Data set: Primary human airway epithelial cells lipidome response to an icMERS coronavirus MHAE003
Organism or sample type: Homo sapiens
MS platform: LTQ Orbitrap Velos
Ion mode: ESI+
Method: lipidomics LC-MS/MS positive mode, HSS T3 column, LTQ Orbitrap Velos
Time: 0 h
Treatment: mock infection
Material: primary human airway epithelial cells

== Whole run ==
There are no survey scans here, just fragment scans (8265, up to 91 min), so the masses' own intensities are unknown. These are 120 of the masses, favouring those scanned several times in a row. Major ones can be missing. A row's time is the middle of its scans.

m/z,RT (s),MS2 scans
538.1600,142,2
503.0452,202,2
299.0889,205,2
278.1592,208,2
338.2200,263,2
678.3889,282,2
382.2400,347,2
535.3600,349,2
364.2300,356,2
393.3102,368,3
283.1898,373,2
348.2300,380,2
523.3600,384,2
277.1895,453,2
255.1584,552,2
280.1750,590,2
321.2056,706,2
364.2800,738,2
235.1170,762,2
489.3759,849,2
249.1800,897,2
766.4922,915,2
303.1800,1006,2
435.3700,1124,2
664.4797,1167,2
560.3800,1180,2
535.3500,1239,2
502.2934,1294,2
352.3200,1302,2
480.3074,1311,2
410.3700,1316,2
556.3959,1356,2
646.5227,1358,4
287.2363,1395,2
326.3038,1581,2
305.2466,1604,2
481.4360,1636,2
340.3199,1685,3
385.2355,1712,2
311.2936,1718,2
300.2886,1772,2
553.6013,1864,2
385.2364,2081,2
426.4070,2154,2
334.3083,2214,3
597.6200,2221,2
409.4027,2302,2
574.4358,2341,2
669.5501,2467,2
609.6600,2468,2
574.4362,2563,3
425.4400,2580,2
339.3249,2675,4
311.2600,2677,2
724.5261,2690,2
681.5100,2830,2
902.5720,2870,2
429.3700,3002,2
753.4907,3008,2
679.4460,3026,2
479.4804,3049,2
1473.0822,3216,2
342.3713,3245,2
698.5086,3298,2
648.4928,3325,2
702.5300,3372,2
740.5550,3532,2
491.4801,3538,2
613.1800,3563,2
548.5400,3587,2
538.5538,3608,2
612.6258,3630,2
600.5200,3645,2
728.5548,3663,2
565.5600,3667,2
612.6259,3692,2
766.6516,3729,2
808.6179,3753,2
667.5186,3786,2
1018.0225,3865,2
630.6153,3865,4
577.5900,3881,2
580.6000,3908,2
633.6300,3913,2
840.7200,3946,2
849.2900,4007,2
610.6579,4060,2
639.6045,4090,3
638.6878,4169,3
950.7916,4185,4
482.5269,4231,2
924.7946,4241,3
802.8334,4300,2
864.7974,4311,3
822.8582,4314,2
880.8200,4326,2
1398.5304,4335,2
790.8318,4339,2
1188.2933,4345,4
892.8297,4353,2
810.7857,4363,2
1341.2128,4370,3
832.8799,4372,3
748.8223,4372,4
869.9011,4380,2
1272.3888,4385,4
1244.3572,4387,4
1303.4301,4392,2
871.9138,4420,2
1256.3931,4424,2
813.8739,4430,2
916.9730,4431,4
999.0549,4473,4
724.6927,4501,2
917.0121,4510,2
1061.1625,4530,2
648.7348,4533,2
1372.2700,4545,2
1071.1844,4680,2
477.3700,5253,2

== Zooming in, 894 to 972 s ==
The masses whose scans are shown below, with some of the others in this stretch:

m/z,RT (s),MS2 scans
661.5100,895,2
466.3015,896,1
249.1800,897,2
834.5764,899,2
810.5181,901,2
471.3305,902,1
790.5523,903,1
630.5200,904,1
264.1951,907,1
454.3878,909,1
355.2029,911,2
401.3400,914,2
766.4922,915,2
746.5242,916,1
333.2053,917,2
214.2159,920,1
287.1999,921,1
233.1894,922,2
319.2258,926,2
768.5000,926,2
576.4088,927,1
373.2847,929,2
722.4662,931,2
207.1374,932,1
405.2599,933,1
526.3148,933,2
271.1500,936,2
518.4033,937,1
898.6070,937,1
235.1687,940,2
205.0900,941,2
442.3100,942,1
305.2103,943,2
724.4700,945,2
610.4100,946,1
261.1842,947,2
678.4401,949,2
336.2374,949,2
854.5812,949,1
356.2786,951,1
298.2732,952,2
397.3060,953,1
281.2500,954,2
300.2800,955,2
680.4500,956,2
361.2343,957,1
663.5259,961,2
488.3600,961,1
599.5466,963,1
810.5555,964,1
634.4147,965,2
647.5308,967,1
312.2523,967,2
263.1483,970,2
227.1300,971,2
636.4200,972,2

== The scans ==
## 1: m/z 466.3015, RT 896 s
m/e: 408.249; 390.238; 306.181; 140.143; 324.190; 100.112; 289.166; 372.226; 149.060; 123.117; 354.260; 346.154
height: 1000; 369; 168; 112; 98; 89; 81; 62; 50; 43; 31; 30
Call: Low-mass fragments fit 140.143 C9H18N+, 100.112 C6H14N+.

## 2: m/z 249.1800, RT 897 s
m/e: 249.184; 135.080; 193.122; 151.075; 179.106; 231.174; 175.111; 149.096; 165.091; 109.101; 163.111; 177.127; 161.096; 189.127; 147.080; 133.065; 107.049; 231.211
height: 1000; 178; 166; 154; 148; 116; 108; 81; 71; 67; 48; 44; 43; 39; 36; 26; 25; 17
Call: Unknown.

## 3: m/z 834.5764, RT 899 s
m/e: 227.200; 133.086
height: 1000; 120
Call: [M+NH4]+ of C40H80O16; a weak lead is CCCCCCCCCCCC(=O)OCCOCCOCCOCCOCCOCCOCCOCCOCCOCCOCCOCCOCCOCCO or something close to it.
Assigned peaks: 133.086: C6H13O3+; 227.200: C14H27O2+

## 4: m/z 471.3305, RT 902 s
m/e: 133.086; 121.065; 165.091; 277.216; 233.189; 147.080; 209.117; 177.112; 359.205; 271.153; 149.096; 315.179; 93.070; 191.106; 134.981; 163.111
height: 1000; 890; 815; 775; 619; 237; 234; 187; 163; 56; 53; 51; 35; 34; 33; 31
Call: Tentatively CC(C)(C)CC(C)(C)c1ccc(OCCOCCOCCOCCOCCOCCO)cc1 (C26H46O7, [M+H]+). Class: Benzene and substituted derivatives.
Assigned peaks: 121.065: C8H9O+; 147.080: C10H11O+; 149.096: C10H13O+; 165.091: C10H13O2+; 209.117: C12H17O3+; 233.189: C16H25O+; 271.153: C14H23O5+; 277.216: C18H29O2+; 315.179: C16H27O6+; 359.205: C18H31O7+
Candidates for C26H46O7 [M+H]+, with the chance of each: CC(C)(C)CC(C)(C)c1ccc(OCCOCCOCCOCCOCCOCCO)cc1 67%; other 33%

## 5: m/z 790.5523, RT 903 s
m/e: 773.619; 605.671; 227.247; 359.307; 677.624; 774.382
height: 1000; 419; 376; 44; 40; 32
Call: Tentative composition C38H80NO15+. This scan alone may not settle the call. Much of the strong signal is not assigned to this ion.

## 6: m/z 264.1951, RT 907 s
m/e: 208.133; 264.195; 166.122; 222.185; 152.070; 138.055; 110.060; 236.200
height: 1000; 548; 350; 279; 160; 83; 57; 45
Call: Ion C16H26NO2+, likely [M+H]+ of C16H25NO2; structure open.
Assigned peaks: 110.060: C6H8NO+; 138.055: C7H8NO2+; 152.070: C8H10NO2+; 166.122: C10H16NO+; 208.133: C12H18NO2+; 222.185: C14H24NO+; 236.200: C15H26NO+; 264.195: C16H26NO2+ (precursor)
Candidates for C16H25NO2 [M+H]+, with the chance of each: N-(3,5-ditert-butyl-2-hydroxyphenyl)acetamide, CC(=O)Nc1cc(C(C)(C)C)cc(C(C)(C)C)c1O 10%; N-(3,5-ditert-butyl-4-hydroxyphenyl)acetamide, CC(=O)Nc1cc(C(C)(C)C)c(O)c(C(C)(C)C)c1 9%; other 81%

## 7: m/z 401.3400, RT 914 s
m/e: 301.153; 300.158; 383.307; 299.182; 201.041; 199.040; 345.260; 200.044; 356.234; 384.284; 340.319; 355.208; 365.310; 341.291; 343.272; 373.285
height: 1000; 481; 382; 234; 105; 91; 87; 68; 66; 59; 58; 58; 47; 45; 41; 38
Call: Tentative composition C27H45O2+. This scan alone may not settle the call. Much of the strong signal is not assigned to this ion.

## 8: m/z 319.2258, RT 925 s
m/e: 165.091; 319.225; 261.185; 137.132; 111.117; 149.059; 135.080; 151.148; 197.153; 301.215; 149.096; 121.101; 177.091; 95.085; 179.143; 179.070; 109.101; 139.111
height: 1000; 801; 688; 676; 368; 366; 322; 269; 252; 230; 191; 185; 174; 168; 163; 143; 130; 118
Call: Composition C20H31O3+; not identified further.
Assigned peaks: 95.085: C7H11+; 109.101: C8H13+; 111.117: C8H15+; 121.101: C9H13+; 135.080: C9H11O+; 137.132: C10H17+; 139.111: C9H15O+; 149.059: C9H9O2+; 149.096: C10H13O+; 151.148: C11H19+; 165.091: C10H13O2+; 177.091: C11H13O2+; 179.070: C10H11O3+; 179.143: C12H19O+; 197.153: C12H21O2+; 261.185: C17H25O2+; 301.215: C20H29O2+; 319.225: C20H31O3+ (precursor)

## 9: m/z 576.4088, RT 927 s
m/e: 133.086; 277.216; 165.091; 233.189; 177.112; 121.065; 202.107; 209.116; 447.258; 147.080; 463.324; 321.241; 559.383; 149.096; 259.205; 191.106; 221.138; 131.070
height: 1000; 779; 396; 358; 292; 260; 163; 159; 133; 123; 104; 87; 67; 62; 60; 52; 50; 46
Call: Tentatively Anapoe-X-114, CC(C)(C)CC(C)(C)c1ccc(OCCOCCOCCOCCOCCOCCOCCOCCO)cc1 (C30H54O9, [M+NH4]+). Class: Benzene and substituted derivatives.
Assigned peaks: 121.065: C8H9O+; 131.070: C6H11O3+; 133.086: C6H13O3+; 147.080: C10H11O+; 149.096: C10H13O+; 165.091: C10H13O2+; 177.112: C8H17O4+; 191.106: C12H15O2+; 202.107: C9H16NO4+; 209.116: C12H17O3+; 221.138: C10H21O5+; 233.189: C16H25O+; 259.205: C18H27O+; 277.216: C18H29O2+; 447.258: C22H39O9+; 463.324: C24H47O8+; 559.383: C30H55O9+
Candidates for C30H54O9 [M+NH4]+, with the chance of each: Anapoe-X-114, CC(C)(C)CC(C)(C)c1ccc(OCCOCCOCCOCCOCCOCCOCCOCCO)cc1 60%; other 40%

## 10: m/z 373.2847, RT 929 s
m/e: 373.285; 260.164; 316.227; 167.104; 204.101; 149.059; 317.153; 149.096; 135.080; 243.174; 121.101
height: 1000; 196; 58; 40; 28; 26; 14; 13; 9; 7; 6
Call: Tentative formulas, best first: C23H37N2O2+ 0.23.

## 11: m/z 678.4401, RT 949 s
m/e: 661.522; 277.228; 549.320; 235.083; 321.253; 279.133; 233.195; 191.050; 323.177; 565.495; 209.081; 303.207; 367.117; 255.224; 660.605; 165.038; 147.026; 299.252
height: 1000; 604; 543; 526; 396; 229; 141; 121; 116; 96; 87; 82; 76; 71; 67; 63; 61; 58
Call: Composition C34H64NO12+; not identified further. This scan alone may not settle the call. Much of the strong signal is not assigned to this ion.

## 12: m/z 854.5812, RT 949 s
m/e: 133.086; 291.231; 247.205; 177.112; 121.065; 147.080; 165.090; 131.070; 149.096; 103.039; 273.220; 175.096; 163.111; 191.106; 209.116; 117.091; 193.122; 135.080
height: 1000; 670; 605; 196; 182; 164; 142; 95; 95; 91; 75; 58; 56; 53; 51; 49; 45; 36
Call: [M+NH4]+ of C43H80O15; a weak lead is CCCCCCCCCc1ccc(OCCOCCOCCOCCOCCOCCOCCOCCOCCOCCOCCOCCOCCOCCO)cc1 or something close to it. Class: Phenol ethers.
Assigned peaks: 103.039: C4H7O3+; 117.091: C6H13O2+; 121.065: C8H9O+; 131.070: C6H11O3+; 133.086: C6H13O3+; 147.080: C10H11O+; 149.096: C10H13O+; 163.111: C11H15O+; 165.090: C10H13O2+; 175.096: C8H15O4+; 177.112: C8H17O4+; 191.106: C12H15O2+; 193.122: C12H17O2+; 209.116: C12H17O3+; 247.205: C17H27O+; 273.220: C19H29O+; 291.231: C19H31O2+
Candidates for C43H80O15 [M+NH4]+, with the chance of each: CCCCCCCCCc1ccc(OCCOCCOCCOCCOCCOCCOCCOCCOCCOCCOCCOCCOCCOCCO)cc1 23%; CCC(C)CCC(CC)c1ccc(OCCOCCOCCOCCOCCOCCOCCOCCOCCOCCOCCOCCOCCOCCO)cc1 4%; CCCCCCC(C)(C)c1ccc(OCCOCCOCCOCCOCCOCCOCCOCCOCCOCCOCCOCCOCCOCCO)cc1 3%; other 70%

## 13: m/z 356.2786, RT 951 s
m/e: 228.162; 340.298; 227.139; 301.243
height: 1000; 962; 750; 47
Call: Tentative composition C20H38NO4+. This scan alone may not settle the call. Much of the strong signal is not assigned to this ion.

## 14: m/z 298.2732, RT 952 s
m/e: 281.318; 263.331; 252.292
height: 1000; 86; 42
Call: Composition C18H36NO2+; not identified further. Much of the strong signal is not assigned to this ion.

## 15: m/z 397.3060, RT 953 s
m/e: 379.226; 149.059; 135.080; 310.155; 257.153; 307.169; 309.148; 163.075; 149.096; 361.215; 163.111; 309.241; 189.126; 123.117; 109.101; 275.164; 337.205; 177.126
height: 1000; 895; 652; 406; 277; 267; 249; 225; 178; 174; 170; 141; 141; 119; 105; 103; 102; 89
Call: Low-mass fragments fit 123.117 C9H15+, 109.101 C8H13+.

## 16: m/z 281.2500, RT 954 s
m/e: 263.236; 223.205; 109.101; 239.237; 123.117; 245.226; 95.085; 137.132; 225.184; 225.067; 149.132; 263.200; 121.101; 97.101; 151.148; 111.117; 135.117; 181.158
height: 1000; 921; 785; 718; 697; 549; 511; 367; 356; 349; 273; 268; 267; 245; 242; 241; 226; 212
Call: Unassigned.

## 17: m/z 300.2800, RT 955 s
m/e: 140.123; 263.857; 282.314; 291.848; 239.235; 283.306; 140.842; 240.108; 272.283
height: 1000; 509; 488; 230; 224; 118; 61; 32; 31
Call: Tentative composition C18H36NO2+. What was isolated is the M+2 isotope of that ion.

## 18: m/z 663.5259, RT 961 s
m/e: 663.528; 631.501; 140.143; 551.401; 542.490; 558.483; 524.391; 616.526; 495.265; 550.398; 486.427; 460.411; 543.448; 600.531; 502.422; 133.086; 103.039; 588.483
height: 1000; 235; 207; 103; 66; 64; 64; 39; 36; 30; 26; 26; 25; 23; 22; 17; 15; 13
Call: Losses from the precursor: CH4O to 631.501. Low-mass fragments fit 140.143 C9H18N+, 103.039 C4H7O3+.

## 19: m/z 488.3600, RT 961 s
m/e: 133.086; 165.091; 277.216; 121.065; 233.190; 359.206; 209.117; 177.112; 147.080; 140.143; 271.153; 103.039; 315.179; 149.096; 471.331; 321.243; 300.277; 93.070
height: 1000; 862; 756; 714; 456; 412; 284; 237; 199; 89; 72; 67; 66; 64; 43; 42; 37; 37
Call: Likely CC(C)(C)CC(C)(C)c1ccc(OCCOCCOCCOCCOCCOCCO)cc1 (C26H46O7, [M+NH4]+). Class: Benzene and substituted derivatives.
Assigned peaks: 103.039: C4H7O3+; 121.065: C8H9O+; 147.080: C10H11O+; 149.096: C10H13O+; 165.091: C10H13O2+; 209.117: C12H17O3+; 233.190: C16H25O+ from *CCOc1ccc(C(C)(C)CC(C)(C)C)cc1; 271.153: C14H23O5+; 315.179: C16H27O6+; 359.206: C18H31O7+ from *c1ccc(OCCOCCOCCOCCOCCOCCO)cc1; 471.331: C26H47O7+
Candidates for C26H46O7 [M+NH4]+, with the chance of each: CC(C)(C)CC(C)(C)c1ccc(OCCOCCOCCOCCOCCOCCO)cc1 72%; other 28%

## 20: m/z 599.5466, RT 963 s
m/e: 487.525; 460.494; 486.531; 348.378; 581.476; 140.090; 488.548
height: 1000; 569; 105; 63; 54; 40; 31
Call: Likely inorganic or metal-containing ion.

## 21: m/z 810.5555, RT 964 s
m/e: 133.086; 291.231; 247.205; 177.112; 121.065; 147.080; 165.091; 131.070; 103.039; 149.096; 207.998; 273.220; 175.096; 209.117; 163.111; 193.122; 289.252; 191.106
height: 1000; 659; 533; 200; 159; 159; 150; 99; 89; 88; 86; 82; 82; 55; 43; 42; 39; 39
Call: [M+NH4]+ of C41H76O14; a weak lead is CCCCCCCCCc1ccc(OCCOCCOCCOCCOCCOCCOCCOCCOCCOCCOCCOCCOCCO)cc1 or something close to it. Class: Phenol ethers.
Assigned peaks: 103.039: C4H7O3+; 121.065: C8H9O+; 131.070: C6H11O3+; 133.086: C6H13O3+; 147.080: C10H11O+; 149.096: C10H13O+; 163.111: C11H15O+; 165.091: C10H13O2+; 175.096: C8H15O4+; 177.112: C8H17O4+; 193.122: C12H17O2+; 209.117: C12H17O3+; 247.205: C17H27O+; 273.220: C19H29O+; 291.231: C19H31O2+
Candidates for C41H76O14 [M+NH4]+, with the chance of each: CCCCCCCCCc1ccc(OCCOCCOCCOCCOCCOCCOCCOCCOCCOCCOCCOCCOCCO)cc1 38%; CCC(C)CCC(CC)c1ccc(OCCOCCOCCOCCOCCOCCOCCOCCOCCOCCOCCOCCOCCO)cc1 6%; CCCCCCC(C)(C)c1ccc(OCCOCCOCCOCCOCCOCCOCCOCCOCCOCCOCCOCCOCCO)cc1 5%; CCCCCC(C)(CC)c1ccc(OCCOCCOCCOCCOCCOCCOCCOCCOCCOCCOCCOCCOCCO)cc1 4%; other 47%

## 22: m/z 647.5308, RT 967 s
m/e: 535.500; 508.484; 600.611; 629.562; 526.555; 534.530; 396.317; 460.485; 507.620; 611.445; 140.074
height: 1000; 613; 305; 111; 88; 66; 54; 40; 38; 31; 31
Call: Likely inorganic or metal-containing ion. This scan alone may not settle the call.

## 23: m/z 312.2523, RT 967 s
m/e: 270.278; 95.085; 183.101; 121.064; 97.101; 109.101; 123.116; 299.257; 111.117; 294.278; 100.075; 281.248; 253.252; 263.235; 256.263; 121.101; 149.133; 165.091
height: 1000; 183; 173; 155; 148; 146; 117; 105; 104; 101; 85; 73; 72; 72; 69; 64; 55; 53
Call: Tentative composition C18H34NO3+. This scan alone may not settle the call.

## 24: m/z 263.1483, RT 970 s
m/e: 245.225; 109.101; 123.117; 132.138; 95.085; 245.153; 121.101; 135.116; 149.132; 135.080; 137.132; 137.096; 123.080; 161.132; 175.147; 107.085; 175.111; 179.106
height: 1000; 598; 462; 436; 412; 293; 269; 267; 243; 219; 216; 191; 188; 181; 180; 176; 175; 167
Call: Low-mass fragments fit 132.138 C7H18NO+, 123.117 C9H15+, 109.101 C8H13+, 95.085 C7H11+.

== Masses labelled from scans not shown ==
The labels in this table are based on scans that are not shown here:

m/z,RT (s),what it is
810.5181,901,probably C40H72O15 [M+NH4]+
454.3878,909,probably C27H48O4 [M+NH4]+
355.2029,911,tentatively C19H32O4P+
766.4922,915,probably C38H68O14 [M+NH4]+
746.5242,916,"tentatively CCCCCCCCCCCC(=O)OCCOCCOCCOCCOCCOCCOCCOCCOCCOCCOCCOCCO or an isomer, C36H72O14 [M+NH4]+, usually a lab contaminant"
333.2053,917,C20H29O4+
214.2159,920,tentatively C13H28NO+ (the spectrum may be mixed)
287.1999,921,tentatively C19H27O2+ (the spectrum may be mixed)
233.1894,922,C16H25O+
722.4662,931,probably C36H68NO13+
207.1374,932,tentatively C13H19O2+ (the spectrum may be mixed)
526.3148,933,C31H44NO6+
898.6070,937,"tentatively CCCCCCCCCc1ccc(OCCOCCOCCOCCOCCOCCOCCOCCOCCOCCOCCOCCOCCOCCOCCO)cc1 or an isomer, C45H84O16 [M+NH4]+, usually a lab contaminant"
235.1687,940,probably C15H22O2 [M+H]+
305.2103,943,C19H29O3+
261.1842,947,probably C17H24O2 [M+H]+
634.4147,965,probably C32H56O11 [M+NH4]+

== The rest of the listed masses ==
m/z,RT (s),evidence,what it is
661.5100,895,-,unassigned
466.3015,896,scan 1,unassigned
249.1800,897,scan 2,unassigned
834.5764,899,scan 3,"tentatively CCCCCCCCCCCC(=O)OCCOCCOCCOCCOCCOCCOCCOCCOCCOCCOCCOCCOCCOCCO or an isomer, C40H80O16 [M+NH4]+, usually a lab contaminant"
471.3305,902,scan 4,"tentatively CC(C)(C)CC(C)(C)c1ccc(OCCOCCOCCOCCOCCOCCO)cc1, C26H46O7 [M+H]+, usually a lab contaminant"
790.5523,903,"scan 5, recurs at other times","tentatively C38H80NO15+ (the spectrum may be mixed) (perhaps background, or a peak's tail)"
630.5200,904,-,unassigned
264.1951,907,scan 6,probably C16H25NO2 [M+H]+
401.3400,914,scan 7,tentatively C27H45O2+ (the spectrum may be mixed)
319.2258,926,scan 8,C20H31O3+
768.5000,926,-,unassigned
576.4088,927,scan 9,"tentatively Anapoe-X-114, C30H54O9 [M+NH4]+, usually a lab contaminant"
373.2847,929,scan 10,unassigned
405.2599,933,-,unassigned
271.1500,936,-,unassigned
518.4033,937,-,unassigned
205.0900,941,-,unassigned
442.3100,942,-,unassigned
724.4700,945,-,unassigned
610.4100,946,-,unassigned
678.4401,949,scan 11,probably C34H64NO12+ (the spectrum may be mixed)
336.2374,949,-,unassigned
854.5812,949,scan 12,"tentatively CCCCCCCCCc1ccc(OCCOCCOCCOCCOCCOCCOCCOCCOCCOCCOCCOCCOCCOCCO)cc1 or an isomer, C43H80O15 [M+NH4]+, usually a lab contaminant"
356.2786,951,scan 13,tentatively C20H38NO4+ (the spectrum may be mixed)
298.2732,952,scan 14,probably C18H36NO2+ (the spectrum may be mixed)
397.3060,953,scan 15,unassigned
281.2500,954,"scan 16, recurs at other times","unassigned (perhaps background, or a peak's tail)"
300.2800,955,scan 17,perhaps an isotope peak of C18H36NO2+
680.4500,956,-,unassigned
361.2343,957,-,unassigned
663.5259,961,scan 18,unassigned
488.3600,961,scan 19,"likely CC(C)(C)CC(C)(C)c1ccc(OCCOCCOCCOCCOCCOCCO)cc1, C26H46O7 [M+NH4]+, usually a lab contaminant"
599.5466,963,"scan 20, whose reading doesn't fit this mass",unassigned
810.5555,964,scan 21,"tentatively CCCCCCCCCc1ccc(OCCOCCOCCOCCOCCOCCOCCOCCOCCOCCOCCOCCOCCO)cc1 or an isomer, C41H76O14 [M+NH4]+, usually a lab contaminant"
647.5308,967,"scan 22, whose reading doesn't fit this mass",unassigned
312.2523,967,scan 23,tentatively C18H34NO3+
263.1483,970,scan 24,unassigned
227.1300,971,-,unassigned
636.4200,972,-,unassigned